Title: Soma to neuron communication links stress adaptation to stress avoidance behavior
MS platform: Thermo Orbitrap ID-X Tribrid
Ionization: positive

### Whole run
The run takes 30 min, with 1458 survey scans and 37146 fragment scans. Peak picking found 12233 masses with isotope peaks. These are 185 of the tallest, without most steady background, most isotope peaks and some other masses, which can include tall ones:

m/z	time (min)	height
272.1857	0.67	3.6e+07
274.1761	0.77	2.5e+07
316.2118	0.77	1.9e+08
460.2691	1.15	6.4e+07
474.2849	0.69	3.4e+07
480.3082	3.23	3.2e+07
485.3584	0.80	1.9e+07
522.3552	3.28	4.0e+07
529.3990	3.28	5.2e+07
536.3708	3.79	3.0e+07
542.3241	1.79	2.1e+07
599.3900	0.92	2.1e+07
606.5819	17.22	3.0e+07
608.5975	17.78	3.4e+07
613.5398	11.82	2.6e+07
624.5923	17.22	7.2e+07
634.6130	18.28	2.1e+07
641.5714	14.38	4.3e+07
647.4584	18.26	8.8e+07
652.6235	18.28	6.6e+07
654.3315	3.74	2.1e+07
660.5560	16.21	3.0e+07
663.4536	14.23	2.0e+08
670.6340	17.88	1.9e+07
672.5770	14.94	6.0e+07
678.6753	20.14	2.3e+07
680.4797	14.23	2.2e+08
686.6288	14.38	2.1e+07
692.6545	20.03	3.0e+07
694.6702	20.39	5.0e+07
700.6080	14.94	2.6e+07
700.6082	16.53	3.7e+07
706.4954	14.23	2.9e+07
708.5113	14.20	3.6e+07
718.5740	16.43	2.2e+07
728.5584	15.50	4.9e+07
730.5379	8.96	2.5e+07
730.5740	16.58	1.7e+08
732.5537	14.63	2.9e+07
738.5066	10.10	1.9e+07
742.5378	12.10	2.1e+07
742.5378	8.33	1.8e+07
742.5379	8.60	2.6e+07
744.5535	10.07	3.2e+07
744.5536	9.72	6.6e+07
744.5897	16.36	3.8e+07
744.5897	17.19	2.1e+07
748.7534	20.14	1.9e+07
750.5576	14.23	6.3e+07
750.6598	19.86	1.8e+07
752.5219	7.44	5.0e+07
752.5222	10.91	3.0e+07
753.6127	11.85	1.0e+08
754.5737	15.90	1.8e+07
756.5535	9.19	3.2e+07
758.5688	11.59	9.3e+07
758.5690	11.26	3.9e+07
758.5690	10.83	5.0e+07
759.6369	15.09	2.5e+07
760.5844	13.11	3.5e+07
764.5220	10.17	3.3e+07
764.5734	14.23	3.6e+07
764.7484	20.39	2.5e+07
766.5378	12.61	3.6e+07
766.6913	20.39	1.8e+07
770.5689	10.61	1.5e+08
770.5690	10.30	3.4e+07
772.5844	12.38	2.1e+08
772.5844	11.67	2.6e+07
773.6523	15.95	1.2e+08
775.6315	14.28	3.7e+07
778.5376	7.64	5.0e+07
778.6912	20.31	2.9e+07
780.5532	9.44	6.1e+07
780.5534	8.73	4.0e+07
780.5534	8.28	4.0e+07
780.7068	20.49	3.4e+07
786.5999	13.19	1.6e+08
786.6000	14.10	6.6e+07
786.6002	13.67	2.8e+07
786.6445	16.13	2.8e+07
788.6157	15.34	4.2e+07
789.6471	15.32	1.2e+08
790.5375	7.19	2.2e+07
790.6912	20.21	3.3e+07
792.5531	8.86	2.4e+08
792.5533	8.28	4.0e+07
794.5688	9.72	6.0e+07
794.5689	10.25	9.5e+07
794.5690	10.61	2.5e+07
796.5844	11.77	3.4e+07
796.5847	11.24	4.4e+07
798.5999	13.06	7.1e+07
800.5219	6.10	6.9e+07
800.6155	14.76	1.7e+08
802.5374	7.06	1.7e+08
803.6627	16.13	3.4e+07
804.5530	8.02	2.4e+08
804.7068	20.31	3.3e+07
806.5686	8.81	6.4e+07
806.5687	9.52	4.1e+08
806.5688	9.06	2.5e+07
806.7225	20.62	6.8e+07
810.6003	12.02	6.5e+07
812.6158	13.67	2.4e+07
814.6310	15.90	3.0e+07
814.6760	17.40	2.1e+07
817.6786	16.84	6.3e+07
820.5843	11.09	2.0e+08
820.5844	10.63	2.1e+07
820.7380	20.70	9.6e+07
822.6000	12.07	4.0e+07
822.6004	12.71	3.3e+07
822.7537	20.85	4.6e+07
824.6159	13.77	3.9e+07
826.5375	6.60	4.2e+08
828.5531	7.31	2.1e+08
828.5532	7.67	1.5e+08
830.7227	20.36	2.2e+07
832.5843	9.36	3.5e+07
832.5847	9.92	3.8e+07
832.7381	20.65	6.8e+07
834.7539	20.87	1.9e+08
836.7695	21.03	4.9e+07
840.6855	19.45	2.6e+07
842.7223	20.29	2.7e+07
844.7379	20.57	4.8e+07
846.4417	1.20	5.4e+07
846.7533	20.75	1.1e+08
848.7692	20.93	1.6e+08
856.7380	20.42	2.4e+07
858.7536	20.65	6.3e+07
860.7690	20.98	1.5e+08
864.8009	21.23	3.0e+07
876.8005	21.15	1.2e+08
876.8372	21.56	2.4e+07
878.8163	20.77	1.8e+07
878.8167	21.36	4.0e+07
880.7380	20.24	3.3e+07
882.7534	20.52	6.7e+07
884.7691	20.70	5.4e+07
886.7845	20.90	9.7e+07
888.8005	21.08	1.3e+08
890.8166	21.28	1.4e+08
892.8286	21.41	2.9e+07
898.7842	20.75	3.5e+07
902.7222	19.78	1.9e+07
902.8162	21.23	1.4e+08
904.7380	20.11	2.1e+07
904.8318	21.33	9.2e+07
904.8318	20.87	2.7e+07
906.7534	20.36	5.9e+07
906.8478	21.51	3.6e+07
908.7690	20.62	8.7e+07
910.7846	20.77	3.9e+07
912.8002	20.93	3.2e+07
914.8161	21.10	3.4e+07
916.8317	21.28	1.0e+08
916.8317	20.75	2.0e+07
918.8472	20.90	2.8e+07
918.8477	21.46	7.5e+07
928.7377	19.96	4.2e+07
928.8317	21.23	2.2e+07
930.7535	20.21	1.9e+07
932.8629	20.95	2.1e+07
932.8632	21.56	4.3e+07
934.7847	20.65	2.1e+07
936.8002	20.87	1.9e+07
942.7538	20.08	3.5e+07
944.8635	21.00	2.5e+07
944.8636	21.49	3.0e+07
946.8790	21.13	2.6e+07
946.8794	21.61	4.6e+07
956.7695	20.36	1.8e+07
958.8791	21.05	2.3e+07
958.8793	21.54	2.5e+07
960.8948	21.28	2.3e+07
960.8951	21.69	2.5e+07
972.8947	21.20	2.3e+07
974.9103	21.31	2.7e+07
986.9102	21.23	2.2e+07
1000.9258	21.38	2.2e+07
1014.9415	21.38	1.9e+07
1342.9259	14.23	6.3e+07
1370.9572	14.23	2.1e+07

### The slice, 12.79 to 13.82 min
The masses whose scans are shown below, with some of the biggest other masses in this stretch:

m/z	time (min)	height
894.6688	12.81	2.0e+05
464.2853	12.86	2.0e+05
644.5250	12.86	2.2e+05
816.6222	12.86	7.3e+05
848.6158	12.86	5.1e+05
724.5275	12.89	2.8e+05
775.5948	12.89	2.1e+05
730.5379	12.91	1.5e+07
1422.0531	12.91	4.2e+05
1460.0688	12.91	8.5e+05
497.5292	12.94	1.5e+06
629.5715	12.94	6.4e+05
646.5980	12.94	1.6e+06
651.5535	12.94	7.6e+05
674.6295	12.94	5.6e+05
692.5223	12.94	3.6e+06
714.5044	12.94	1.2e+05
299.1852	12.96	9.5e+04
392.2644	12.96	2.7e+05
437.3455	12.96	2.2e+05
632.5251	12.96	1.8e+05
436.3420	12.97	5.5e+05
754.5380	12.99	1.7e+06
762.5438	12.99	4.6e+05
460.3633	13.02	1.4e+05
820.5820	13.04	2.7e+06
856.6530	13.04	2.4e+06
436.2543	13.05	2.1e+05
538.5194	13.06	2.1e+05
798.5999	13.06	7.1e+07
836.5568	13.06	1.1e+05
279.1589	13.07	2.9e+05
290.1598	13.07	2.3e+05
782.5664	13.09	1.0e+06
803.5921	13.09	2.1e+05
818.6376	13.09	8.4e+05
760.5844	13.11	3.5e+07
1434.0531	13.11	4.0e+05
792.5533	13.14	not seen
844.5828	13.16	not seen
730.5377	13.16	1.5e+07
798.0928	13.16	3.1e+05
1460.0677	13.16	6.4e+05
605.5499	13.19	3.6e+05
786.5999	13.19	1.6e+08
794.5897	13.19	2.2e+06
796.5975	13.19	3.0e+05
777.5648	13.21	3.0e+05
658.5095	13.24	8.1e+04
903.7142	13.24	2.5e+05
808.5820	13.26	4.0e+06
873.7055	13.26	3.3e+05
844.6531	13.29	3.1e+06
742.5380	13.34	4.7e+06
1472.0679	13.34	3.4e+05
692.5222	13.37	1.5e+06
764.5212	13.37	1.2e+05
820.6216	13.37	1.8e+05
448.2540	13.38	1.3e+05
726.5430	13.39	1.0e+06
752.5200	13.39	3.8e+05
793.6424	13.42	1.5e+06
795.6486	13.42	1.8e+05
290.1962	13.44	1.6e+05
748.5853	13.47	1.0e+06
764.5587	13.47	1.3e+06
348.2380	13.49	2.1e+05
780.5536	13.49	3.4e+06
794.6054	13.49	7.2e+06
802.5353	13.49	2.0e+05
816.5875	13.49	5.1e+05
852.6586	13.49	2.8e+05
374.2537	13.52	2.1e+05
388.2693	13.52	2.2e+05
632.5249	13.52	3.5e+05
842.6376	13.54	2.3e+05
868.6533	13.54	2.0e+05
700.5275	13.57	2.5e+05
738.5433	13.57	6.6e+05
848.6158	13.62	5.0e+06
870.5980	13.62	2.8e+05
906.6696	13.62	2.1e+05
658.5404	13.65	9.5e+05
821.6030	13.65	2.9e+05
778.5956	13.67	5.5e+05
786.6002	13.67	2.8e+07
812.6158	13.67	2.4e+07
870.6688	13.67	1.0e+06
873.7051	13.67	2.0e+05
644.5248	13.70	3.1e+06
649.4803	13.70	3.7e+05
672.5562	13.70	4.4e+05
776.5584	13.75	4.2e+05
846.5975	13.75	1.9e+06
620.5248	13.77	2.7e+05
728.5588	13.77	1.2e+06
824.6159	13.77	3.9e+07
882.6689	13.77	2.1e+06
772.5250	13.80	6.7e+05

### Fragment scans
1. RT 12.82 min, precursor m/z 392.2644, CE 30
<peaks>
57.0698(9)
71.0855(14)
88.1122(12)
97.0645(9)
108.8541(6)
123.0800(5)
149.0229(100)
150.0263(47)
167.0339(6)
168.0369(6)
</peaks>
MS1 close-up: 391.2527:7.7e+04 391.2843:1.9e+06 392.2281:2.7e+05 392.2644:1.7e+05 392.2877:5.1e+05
Best ion formula, uncertain: C19H38NO7+. Another ion of the same compound would help confirm this. The spectrum may be mixed.
Fragment ions: 57.0698 C4H9+; 71.0855 C5H11+; 88.1122 C5H14N+; 97.0645 C6H9O+; 123.0800 C8H11O+; 149.0229 C8H5O3+; 167.0339 C8H7O4+

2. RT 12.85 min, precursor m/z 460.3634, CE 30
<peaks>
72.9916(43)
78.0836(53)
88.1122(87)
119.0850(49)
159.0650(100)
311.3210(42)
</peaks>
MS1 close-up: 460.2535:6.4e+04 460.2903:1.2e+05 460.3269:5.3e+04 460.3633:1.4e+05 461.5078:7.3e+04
Ion formula C25H50NO6+; adduct and structure open. A better scan would help confirm this. The spectrum may be mixed.
Fragment ions: 72.9916 C2HO3+; 119.0850 C9H11+; 159.0650 C7H11O4+

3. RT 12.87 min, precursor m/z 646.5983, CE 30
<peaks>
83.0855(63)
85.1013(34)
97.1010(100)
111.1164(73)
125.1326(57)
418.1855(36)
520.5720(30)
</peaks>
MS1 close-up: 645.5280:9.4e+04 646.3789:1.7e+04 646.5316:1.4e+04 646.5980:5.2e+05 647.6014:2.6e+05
Best ion formula, uncertain: C38H80NO6+. Another ion of the same compound would help confirm this.
Fragment ions: 83.0855 C6H11+; 85.1013 C6H13+; 97.1010 C7H13+; 111.1164 C8H15+; 125.1326 C9H17+

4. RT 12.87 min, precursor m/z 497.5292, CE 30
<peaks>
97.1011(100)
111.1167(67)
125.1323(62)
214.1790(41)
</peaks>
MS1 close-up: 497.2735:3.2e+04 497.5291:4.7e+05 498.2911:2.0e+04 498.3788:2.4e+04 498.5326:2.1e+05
Best ion formula, uncertain: C33H69O2+.
Fragment ions: 97.1011 C7H13+; 111.1167 C8H15+; 125.1323 C9H17+
Structure candidates for C33H68O2 [M+H]+, most likely first: 6,8-Tritriacontanediol, CCCCCCCCCCCCCCCCCCCCCCCCCC(O)CC(O)CCCCC 27%; tritriacontane-1,2-diol, CCCCCCCCCCCCCCCCCCCCCCCCCCCCCCCC(O)CO 14%; 8,10-Tritriacontanediol, CCCCCCCCCCCCCCCCCCCCCCCC(O)CC(O)CCCCCCC 5%; tritriacontane-1,1-diol, CCCCCCCCCCCCCCCCCCCCCCCCCCCCCCCCC(O)O 3%; not listed 51%

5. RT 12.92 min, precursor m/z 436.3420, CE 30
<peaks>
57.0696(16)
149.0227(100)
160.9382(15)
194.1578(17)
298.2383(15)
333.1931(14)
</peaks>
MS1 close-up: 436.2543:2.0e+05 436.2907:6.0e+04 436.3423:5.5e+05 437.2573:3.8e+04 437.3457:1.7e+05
Best ion formula, uncertain: C26H46NO4+.
Fragment ions: 57.0696 C4H9+; 149.0227 C8H5O3+
Structure candidates for C26H42O4 [M+NH4]+, most likely first: Dinonyl phthalate, CCCCCCCCCOC(=O)c1ccccc1C(=O)OCCCCCCCCC 8%; Octyl decyl phthalate, CCCCCCCCCCOC(=O)c1ccccc1C(=O)OCCCCCCCC 5%; bis(2-ethylheptyl) benzene-1,2-dicarboxylate, CCCCCC(CC)COC(=O)c1ccccc1C(=O)OCC(CC)CCCCC 4%; not listed 83%

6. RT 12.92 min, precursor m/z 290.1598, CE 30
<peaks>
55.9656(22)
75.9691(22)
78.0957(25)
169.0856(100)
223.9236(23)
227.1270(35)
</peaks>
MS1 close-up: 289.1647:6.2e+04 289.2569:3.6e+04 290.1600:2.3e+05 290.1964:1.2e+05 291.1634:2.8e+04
Ion formula C13H24NO6+; adduct and structure open. A better scan would help confirm this.
Fragment ions: 169.0856 C9H13O3+; 227.1270 C12H19O4+ loss of CH5NO2

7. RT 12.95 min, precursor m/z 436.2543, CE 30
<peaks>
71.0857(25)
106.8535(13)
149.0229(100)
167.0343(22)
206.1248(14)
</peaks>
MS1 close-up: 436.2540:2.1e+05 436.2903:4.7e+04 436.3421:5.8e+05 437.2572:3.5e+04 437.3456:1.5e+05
Best ion formula, uncertain: C20H38NO9+. Another ion of the same compound would help confirm this. The spectrum may be mixed.
Fragment ions: 71.0857 C5H11+; 149.0229 C8H5O3+; 167.0343 C8H7O4+

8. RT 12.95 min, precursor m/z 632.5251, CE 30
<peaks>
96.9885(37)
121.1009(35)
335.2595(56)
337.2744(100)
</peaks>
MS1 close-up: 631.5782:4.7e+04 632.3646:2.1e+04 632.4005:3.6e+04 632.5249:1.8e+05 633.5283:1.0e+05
Ion formula C39H70NO5+; adduct and structure open.

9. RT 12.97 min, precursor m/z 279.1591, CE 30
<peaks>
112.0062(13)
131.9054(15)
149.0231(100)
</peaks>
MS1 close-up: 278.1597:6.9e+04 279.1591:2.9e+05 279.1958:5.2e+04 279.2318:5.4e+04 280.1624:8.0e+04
Best ion formula, uncertain: C16H23O4+.
Fragment ions: 149.0231 C8H5O3+
Structure candidates for C16H22O4 [M+H]+, most likely first: Dibutyl phthalate, CCCCOC(=O)c1ccccc1C(=O)OCCCC 26%; Diisobutyl phthalate, CC(C)COC(=O)c1ccccc1C(=O)OCC(C)C 5%; Octyl hydrogen phthalate, CCCCCCCCOC(=O)c1ccccc1C(=O)O 4%; not listed 65%

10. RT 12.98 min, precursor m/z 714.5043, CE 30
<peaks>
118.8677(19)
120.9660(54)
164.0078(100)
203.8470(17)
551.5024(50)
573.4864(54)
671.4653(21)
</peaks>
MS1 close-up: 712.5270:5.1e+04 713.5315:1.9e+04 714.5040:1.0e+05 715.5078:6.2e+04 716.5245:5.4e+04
Likely formula C37H74NO8P ([M+Na]+, ion C37H74NNaO8P+). Class: Glycerophospholipids.
Fragment ions: 164.0078 C2H8NNaO4P+; 551.5024 C35H67O4+

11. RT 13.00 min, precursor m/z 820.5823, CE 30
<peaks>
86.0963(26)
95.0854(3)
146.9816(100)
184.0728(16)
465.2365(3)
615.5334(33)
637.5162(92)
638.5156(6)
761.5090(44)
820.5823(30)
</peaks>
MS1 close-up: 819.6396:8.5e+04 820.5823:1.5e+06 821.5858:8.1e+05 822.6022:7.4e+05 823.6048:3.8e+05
Best ion formula, uncertain: C45H84NNaO8P+.
Fragment ions: 86.0963 C5H12N+; 146.9816 C2H5NaO4P+; 615.5334 C40H71O4+; 761.5090 C42H75NaO8P+ loss of C3H9N; 820.5823 C45H84NNaO8P+ precursor

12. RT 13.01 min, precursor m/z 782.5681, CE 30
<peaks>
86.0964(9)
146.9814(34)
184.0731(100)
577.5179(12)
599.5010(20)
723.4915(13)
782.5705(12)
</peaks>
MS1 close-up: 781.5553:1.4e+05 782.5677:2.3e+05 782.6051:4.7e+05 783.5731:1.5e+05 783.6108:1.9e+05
Ion formula C42H82NNaO8P+; adduct and structure open. Class: Glycerophospholipids.
Fragment ions: 86.0964 C5H12N+; 146.9814 C2H5NaO4P+; 577.5179 C37H69O4+; 723.4915 C39H73NaO8P+ loss of C3H9N; 782.5705 C42H82NNaO8P+ precursor

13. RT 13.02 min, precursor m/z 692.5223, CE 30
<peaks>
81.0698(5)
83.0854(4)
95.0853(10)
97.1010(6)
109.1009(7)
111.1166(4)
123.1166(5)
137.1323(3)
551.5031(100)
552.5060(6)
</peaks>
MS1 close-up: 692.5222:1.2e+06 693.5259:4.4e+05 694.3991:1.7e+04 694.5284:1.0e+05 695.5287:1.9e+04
Appears at about the same time as scan 10, and together they fit one molecule, C37H74NO8P, as [M+Na]+ there and [M+H]+ here. Lipid: PE 32:0 (C37H74NO8P, [M+H]+). Only the total of carbons and double bonds is known.
Fragment ions: 81.0698 C6H9+; 83.0854 C6H11+; 95.0853 C7H11+; 97.1010 C7H13+; 109.1009 C8H13+; 111.1166 C8H15+; 123.1166 C9H15+; 551.5031 C35H67O4+

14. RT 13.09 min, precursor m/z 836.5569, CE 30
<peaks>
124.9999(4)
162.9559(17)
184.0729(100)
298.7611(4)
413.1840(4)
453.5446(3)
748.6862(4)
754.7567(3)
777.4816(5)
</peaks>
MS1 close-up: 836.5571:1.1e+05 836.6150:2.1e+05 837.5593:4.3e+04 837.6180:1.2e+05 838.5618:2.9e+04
Elutes with scan 11, and the two masses fit one molecule, C45H84NO8P, as [M+Na]+ there and [M+K]+ here. The ion is then C45H84KNO8P+.
Fragment ions: 162.9559 C2H5KO4P+; 777.4816 C42H75KO8P+ loss of C3H9N

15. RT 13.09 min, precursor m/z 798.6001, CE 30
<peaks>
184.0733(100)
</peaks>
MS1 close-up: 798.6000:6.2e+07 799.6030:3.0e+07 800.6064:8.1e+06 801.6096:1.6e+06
Comes out with scan 11, and together they fit one molecule, C45H84NO8P, as [M+Na]+ there and [M+H]+ here. The ion is then C45H85NO8P+.
Fragment ions: 184.0733 C5H15NO4P+

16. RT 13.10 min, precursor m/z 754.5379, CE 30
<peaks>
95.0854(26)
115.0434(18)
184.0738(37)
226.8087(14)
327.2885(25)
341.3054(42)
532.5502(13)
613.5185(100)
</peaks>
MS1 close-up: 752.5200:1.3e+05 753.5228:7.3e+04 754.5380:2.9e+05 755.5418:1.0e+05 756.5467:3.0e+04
Ion formula C42H77NO8P+; adduct and structure open.
Fragment ions: 95.0854 C7H11+; 184.0738 C5H15NO4P+; 327.2885 C20H39O3+; 613.5185 C40H69O4+

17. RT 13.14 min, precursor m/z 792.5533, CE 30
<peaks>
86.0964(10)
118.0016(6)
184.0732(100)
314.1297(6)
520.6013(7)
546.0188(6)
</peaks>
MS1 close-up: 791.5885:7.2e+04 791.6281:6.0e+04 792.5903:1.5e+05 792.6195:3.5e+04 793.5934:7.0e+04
Best ion formula, uncertain: C45H79NO8P+. Class: Glycerophospholipids.
Fragment ions: 86.0964 C5H12N+; 184.0732 C5H15NO4P+

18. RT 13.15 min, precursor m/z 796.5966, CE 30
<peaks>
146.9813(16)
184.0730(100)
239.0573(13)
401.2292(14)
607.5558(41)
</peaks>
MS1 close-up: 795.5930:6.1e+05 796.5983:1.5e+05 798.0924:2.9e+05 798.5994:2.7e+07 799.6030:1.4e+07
Best ion formula, uncertain: C42H85NO10P+. The selected precursor is its M+2 isotope peak.

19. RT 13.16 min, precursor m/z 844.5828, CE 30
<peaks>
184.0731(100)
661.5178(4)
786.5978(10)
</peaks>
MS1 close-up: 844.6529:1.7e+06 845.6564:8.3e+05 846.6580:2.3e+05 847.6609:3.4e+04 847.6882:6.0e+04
Best ion formula, uncertain: C47H84NNaO8P+. Another ion of the same compound would help confirm this.
Fragment ions: 661.5178 C44H69O4+

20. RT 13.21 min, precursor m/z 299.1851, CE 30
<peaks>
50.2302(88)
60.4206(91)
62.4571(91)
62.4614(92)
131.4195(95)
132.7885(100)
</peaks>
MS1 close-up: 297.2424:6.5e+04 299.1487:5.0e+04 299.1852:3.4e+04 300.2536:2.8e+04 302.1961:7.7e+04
Best ion formula, uncertain: C16H27O5+. Another ion of the same compound would help confirm this. Much of the strong signal is not assigned to this ion. The spectrum may be mixed.

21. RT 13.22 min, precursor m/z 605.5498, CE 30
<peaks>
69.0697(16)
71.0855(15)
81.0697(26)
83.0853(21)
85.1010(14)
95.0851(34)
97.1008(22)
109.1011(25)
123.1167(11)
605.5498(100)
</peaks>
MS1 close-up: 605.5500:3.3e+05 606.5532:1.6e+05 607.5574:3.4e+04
Ion formula C39H73O4+; adduct and structure open.
Fragment ions: 69.0697 C5H9+; 71.0855 C5H11+; 81.0697 C6H9+; 83.0853 C6H11+; 85.1010 C6H13+; 95.0851 C7H11+; 97.1008 C7H13+; 109.1011 C8H13+; 123.1167 C9H15+; 605.5498 C39H73O4+ precursor

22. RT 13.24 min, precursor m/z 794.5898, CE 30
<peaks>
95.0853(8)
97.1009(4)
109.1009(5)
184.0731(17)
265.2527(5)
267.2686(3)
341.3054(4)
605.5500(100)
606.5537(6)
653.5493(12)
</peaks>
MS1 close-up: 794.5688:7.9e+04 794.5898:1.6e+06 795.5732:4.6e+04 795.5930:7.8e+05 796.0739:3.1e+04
Level 3: PG 36:1 | C42H81O10P | [M+NH4]+.
Fragment ions: 95.0853 C7H11+; 97.1009 C7H13+; 109.1009 C8H13+; 265.2527 C18H33O+; 605.5500 C39H73O4+

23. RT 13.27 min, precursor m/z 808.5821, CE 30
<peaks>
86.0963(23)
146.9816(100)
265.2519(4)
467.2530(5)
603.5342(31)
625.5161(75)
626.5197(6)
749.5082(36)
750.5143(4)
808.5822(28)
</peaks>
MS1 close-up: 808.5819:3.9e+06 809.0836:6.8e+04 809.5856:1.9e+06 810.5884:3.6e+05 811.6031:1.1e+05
Ion formula C44H84NNaO8P+; adduct and structure open.
Fragment ions: 86.0963 C5H12N+; 146.9816 C2H5NaO4P+; 467.2530 C23H41NaO6P+; 603.5342 C39H71O4+; 749.5082 C41H75NaO8P+ loss of C3H9N; 808.5822 C44H84NNaO8P+ precursor

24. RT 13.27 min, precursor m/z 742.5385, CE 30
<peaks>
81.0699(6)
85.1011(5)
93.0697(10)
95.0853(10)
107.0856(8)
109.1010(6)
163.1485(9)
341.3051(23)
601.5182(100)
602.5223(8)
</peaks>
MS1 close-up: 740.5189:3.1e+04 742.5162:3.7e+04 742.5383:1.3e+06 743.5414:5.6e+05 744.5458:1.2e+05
Level 3: PE 36:3 | C41H76NO8P | [M+H]+. Only the total of carbons and double bonds is known.
Fragment ions: 81.0699 C6H9+; 85.1011 C6H13+; 93.0697 C7H9+; 95.0853 C7H11+; 107.0856 C8H11+; 109.1010 C8H13+; 163.1485 C12H19+; 341.3051 C21H41O3+; 601.5182 C39H69O4+

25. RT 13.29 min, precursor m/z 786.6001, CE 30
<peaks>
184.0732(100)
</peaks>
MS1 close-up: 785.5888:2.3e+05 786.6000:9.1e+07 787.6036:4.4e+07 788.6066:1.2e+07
Ion formula C44H85NO8P+; adduct and structure open.
Fragment ions: 184.0732 C5H15NO4P+

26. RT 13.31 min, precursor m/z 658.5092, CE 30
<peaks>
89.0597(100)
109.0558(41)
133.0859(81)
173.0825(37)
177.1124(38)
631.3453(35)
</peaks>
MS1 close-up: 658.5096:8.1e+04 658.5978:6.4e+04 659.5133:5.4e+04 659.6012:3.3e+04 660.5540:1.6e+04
Ion formula C33H72NO11+; adduct and structure open.
Fragment ions: 89.0597 C4H9O2+; 133.0859 C6H13O3+; 173.0825 C11H11NO+•; 177.1124 C8H17O4+

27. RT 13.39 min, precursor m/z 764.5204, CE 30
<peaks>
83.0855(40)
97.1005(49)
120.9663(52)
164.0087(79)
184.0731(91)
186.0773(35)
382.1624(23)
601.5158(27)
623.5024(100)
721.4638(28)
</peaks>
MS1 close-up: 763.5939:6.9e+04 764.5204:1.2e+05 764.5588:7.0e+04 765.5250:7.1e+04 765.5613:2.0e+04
Comes out with scan 24, and together they fit one molecule, C41H76NO8P, as [M+H]+ there and [M+Na]+ here. So this ion is probably C41H76NNaO8P+.
Fragment ions: 83.0855 C6H11+; 97.1005 C7H13+; 164.0087 C2H8NNaO4P+; 601.5158 C37H70NaO4+; 623.5024 C37H70NO4P+•; 721.4638 C38H69NNaO8P+•

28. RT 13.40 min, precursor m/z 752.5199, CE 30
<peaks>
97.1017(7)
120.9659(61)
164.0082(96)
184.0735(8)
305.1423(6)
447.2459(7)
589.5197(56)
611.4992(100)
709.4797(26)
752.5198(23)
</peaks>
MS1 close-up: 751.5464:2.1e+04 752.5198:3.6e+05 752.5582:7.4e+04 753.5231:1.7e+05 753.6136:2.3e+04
Ion formula C40H76NNaO8P+; adduct and structure open. Class: Glycerophospholipids.
Fragment ions: 97.1017 C7H13+; 164.0082 C2H8NNaO4P+; 611.4992 C38H68NaO4+; 752.5198 C40H76NNaO8P+ precursor

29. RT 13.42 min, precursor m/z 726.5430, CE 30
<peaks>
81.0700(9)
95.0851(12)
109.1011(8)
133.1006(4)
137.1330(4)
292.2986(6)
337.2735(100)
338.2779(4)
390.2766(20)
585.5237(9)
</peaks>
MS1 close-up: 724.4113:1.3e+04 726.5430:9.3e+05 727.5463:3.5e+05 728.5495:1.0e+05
Likely formula C41H76NO7P ([M+H]+, ion C41H77NO7P+).
Fragment ions: 81.0700 C6H9+; 95.0851 C7H11+; 109.1011 C8H13+; 137.1330 C10H17+; 292.2986 C20H38N+; 337.2735 C21H37O3+; 390.2766 C20H41NO4P+; 585.5237 C39H69O3+

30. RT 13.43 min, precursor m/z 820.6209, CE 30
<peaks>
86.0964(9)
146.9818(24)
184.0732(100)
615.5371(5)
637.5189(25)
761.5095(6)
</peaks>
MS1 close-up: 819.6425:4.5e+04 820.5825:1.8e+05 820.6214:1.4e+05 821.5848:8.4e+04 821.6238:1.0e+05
Likely formula C48H86NO7P ([M+H]+, ion C48H87NO7P+). Class: Glycerophospholipids.
Fragment ions: 86.0964 C5H12N+; 184.0732 C5H15NO4P+; 637.5189 C42H69O4+

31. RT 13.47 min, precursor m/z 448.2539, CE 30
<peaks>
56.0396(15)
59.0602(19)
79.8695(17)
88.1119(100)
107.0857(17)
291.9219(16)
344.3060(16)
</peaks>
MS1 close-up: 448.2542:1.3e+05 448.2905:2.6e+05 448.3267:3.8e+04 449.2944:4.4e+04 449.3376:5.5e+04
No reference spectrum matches. No formula scored well. By mass alone: 107.0857 C8H11+, 88.1119 C5H14N+, 59.0602 C2H7N2+. The spectrum may be mixed.

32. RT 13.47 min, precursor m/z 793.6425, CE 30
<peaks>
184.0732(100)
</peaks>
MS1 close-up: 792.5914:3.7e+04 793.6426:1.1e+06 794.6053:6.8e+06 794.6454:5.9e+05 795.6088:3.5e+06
Likely formula C43H86NO8P ([M+NH4]+, ion C43H90N2O8P+). Class: Glycerophospholipids.
Fragment ions: 184.0732 C5H15NO4P+

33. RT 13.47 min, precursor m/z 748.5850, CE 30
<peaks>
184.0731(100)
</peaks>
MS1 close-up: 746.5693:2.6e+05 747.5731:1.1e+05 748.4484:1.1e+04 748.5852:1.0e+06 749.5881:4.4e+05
Lipid PC 33:0 (C41H82NO8P, [M+H]+); chains and positions are not fixed.
Fragment ions: 184.0731 C5H15NO4P+

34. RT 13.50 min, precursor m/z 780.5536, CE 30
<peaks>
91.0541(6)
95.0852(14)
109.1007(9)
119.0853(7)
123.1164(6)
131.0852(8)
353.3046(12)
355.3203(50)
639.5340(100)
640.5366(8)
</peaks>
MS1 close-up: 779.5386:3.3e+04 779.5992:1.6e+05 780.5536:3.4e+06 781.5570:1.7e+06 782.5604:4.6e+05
Level 3: PE 39:5 | C44H78NO8P | [M+H]+.
Fragment ions: 91.0541 C7H7+; 95.0852 C7H11+; 109.1007 C8H13+; 119.0853 C9H11+; 123.1164 C9H15+; 131.0852 C10H11+; 353.3046 C22H41O3+; 355.3203 C22H43O3+; 639.5340 C42H71O4+

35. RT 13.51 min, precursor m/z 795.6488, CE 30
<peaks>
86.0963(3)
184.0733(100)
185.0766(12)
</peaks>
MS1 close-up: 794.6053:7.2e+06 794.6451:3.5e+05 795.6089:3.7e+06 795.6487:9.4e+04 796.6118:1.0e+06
Probably PC 35:0, C43H86NO8P, as [M+NH4]+. The selected precursor is its M+2 isotope peak. The spectrum may be mixed.

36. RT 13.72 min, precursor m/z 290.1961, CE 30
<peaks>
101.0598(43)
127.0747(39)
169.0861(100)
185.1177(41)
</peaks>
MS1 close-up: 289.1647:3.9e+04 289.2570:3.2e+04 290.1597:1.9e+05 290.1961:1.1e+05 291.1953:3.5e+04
Likely formula C14H24O5 ([M+NH4]+, ion C14H28NO5+). A better scan would help confirm this. The spectrum may be mixed.
Fragment ions: 101.0598 C5H9O2+; 127.0747 C7H11O2+; 185.1177 C10H17O3+

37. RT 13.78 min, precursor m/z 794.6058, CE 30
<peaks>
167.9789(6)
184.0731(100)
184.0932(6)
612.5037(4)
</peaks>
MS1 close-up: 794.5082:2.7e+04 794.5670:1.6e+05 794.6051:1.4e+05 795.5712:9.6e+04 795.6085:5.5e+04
Likely formula C46H84NO7P ([M+H]+, ion C46H85NO7P+). The spectrum may be mixed.
Fragment ions: 184.0731 C5H15NO4P+

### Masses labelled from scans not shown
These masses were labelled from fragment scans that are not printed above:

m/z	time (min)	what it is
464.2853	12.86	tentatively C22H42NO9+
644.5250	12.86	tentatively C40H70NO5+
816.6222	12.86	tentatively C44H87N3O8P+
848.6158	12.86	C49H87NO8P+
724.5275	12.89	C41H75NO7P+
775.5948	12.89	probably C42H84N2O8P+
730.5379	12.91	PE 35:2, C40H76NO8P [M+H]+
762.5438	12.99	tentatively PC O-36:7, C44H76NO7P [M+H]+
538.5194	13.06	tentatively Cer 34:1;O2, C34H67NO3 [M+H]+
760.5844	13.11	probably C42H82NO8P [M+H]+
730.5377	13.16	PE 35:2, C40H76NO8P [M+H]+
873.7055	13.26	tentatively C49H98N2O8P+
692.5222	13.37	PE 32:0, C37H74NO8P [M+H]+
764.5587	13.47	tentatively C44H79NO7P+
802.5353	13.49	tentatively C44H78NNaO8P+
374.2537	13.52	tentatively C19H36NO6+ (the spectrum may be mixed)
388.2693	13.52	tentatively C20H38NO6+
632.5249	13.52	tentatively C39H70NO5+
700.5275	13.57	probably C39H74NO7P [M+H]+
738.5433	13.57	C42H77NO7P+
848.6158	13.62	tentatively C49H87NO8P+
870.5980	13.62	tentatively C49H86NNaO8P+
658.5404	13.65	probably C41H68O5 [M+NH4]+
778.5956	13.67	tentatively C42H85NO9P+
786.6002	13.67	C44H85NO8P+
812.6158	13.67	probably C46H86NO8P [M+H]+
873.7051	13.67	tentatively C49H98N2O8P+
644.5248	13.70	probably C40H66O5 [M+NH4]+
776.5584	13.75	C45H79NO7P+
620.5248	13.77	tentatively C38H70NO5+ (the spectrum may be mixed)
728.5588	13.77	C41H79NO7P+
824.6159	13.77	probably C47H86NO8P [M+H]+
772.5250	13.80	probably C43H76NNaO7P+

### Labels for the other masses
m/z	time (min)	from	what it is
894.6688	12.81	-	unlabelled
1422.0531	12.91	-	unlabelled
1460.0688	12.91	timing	probably [2M+H]+ of the molecule that gives 730.5379 (PE 35:2)
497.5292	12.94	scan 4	tentatively C33H69O2+
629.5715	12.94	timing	probably [M+H]+ of the molecule that gives 646.5980 (tentatively C38H76O6)
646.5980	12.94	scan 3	tentatively C38H80NO6+, which with 629.5715 and 651.5535 fits [M+NH4]+ of C38H76O6
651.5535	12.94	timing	probably [M+Na]+ of the molecule that gives 646.5980 (tentatively C38H76O6)
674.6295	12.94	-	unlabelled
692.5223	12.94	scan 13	PE 32:0, C37H74NO8P [M+H]+
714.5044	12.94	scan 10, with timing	probably [M+Na]+ of the molecule that gives 692.5223 (PE 32:0)
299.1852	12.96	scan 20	tentatively C16H27O5+ (the spectrum may be mixed)
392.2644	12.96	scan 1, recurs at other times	tentatively C19H38NO7+ (the spectrum may be mixed) (perhaps background, or a peak's tail)
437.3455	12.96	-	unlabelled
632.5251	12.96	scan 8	probably C39H70NO5+
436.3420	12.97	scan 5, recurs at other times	tentatively C26H46NO4+ (perhaps background, or a peak's tail)
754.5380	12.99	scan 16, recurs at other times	C42H77NO8P+ (perhaps background, or a peak's tail)
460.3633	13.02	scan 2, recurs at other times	probably C25H50NO6+ (the spectrum may be mixed) (perhaps background, or a peak's tail)
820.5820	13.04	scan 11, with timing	probably [M+Na]+ of the molecule that gives 798.5999 (tentatively C45H84NO8P)
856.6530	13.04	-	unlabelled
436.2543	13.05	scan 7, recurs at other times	tentatively C20H38NO9+ (the spectrum may be mixed) (perhaps background, or a peak's tail)
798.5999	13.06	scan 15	tentatively C45H85NO8P+, which with 820.5820 and 836.5568 fits [M+H]+ of C45H84NO8P
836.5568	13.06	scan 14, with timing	probably [M+K]+ of the molecule that gives 798.5999 (tentatively C45H84NO8P)
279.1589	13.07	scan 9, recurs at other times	tentatively C16H23O4+ (perhaps background, or a peak's tail)
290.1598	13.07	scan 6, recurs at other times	probably C13H24NO6+ (perhaps background, or a peak's tail)
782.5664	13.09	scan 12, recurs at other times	C42H82NNaO8P+ (perhaps background, or a peak's tail)
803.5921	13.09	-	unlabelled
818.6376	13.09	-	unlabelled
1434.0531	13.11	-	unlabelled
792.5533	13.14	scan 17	tentatively C45H79NO8P+ (not in the survey scan, so doubtful)
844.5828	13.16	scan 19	tentatively C47H84NNaO8P+ (not in the survey scan, so doubtful)
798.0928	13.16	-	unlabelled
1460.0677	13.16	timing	probably [2M+H]+ of the molecule that gives 730.5377 (PE 35:2)
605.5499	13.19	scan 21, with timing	C39H73O4+, probably an in-source fragment of the molecule that gives 794.5897 (PG 36:1 or its isomer BMP)
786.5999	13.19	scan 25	C44H85NO8P+
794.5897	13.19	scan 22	PG 36:1 or its isomer BMP, C42H81O10P [M+NH4]+
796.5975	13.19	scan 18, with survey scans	probably an isotope peak of 794.5897
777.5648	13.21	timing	probably [M+H]+ of the molecule that gives 794.5897 (PG 36:1 or its isomer BMP)
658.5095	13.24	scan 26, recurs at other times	C33H72NO11+ (perhaps background, or a peak's tail)
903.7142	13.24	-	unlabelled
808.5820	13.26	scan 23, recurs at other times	C44H84NNaO8P+ (perhaps background, or a peak's tail)
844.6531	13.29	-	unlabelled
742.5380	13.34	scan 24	PE 36:3, C41H76NO8P [M+H]+
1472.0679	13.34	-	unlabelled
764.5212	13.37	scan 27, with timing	probably [M+Na]+ of the molecule that gives 742.5380 (PE 36:3)
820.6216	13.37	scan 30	probably C48H86NO7P [M+H]+
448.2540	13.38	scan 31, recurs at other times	unlabelled (perhaps background, or a peak's tail)
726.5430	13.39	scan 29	probably C41H76NO7P [M+H]+
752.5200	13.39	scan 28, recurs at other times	C40H76NNaO8P+ (perhaps background, or a peak's tail)
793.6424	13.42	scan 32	probably C43H86NO8P [M+NH4]+
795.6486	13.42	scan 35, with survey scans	probably an isotope peak of 793.6424
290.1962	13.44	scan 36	probably C14H24O5 [M+NH4]+ (the spectrum may be mixed)
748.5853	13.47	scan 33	PC 33:0, C41H82NO8P [M+H]+
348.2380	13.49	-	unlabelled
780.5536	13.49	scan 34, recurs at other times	PE 39:5, C44H78NO8P [M+H]+ (perhaps background, or a peak's tail)
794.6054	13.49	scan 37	probably C46H84NO7P [M+H]+ (the spectrum may be mixed)
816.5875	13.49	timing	probably [M+Na]+ of the molecule that gives 794.6054 (C46H84NO7P)
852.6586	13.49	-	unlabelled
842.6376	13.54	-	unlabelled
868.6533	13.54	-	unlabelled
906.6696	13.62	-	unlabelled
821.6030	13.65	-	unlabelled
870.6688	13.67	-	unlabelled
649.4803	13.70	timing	probably [M+Na]+ of the molecule that gives 644.5248 (C40H66O5)
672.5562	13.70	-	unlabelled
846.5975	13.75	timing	probably [M+Na]+ of the molecule that gives 824.6159 (C47H86NO8P)
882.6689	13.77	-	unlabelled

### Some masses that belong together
- At 12.91 min, 2 masses probably come from one molecule, PE 35:2 (C40H76NO8P): 730.5379 [M+H]+ and 1460.0688 [2M+H]+.
- At 12.94 min, 2 masses probably come from one molecule, PE 32:0 (C37H74NO8P): 692.5223 [M+H]+ and 714.5044 [M+Na]+.
- At 12.94 min, 3 masses probably come from one molecule, C38H76O6: 646.5980 [M+NH4]+, 629.5715 [M+H]+ and 651.5535 [M+Na]+.
- At 13.06 min, 3 masses probably come from one molecule, C45H84NO8P: 798.5999 [M+H]+, 820.5820 [M+Na]+ and 836.5568 [M+K]+.
- At 13.16 min, 2 masses probably come from one molecule, PE 35:2 (C40H76NO8P): 730.5377 [M+H]+ and 1460.0677 [2M+H]+.
- At 13.19 min, 3 masses probably come from one molecule, PG 36:1 or its isomer BMP (C42H81O10P): 794.5897 [M+NH4]+, 777.5648 [M+H]+ and 605.5499 fragment.
- At 13.34 min, 2 masses probably come from one molecule, PE 36:3 (C41H76NO8P): 742.5380 [M+H]+ and 764.5212 [M+Na]+.
- At 13.49 min, 2 masses probably come from one molecule, C46H84NO7P: 794.6054 [M+H]+ and 816.5875 [M+Na]+.
- At 13.70 min, 2 masses probably come from one molecule, C40H66O5: 644.5248 [M+NH4]+ and 649.4803 [M+Na]+.
- At 13.77 min, 2 masses probably come from one molecule, C47H86NO8P: 824.6159 [M+H]+ and 846.5975 [M+Na]+.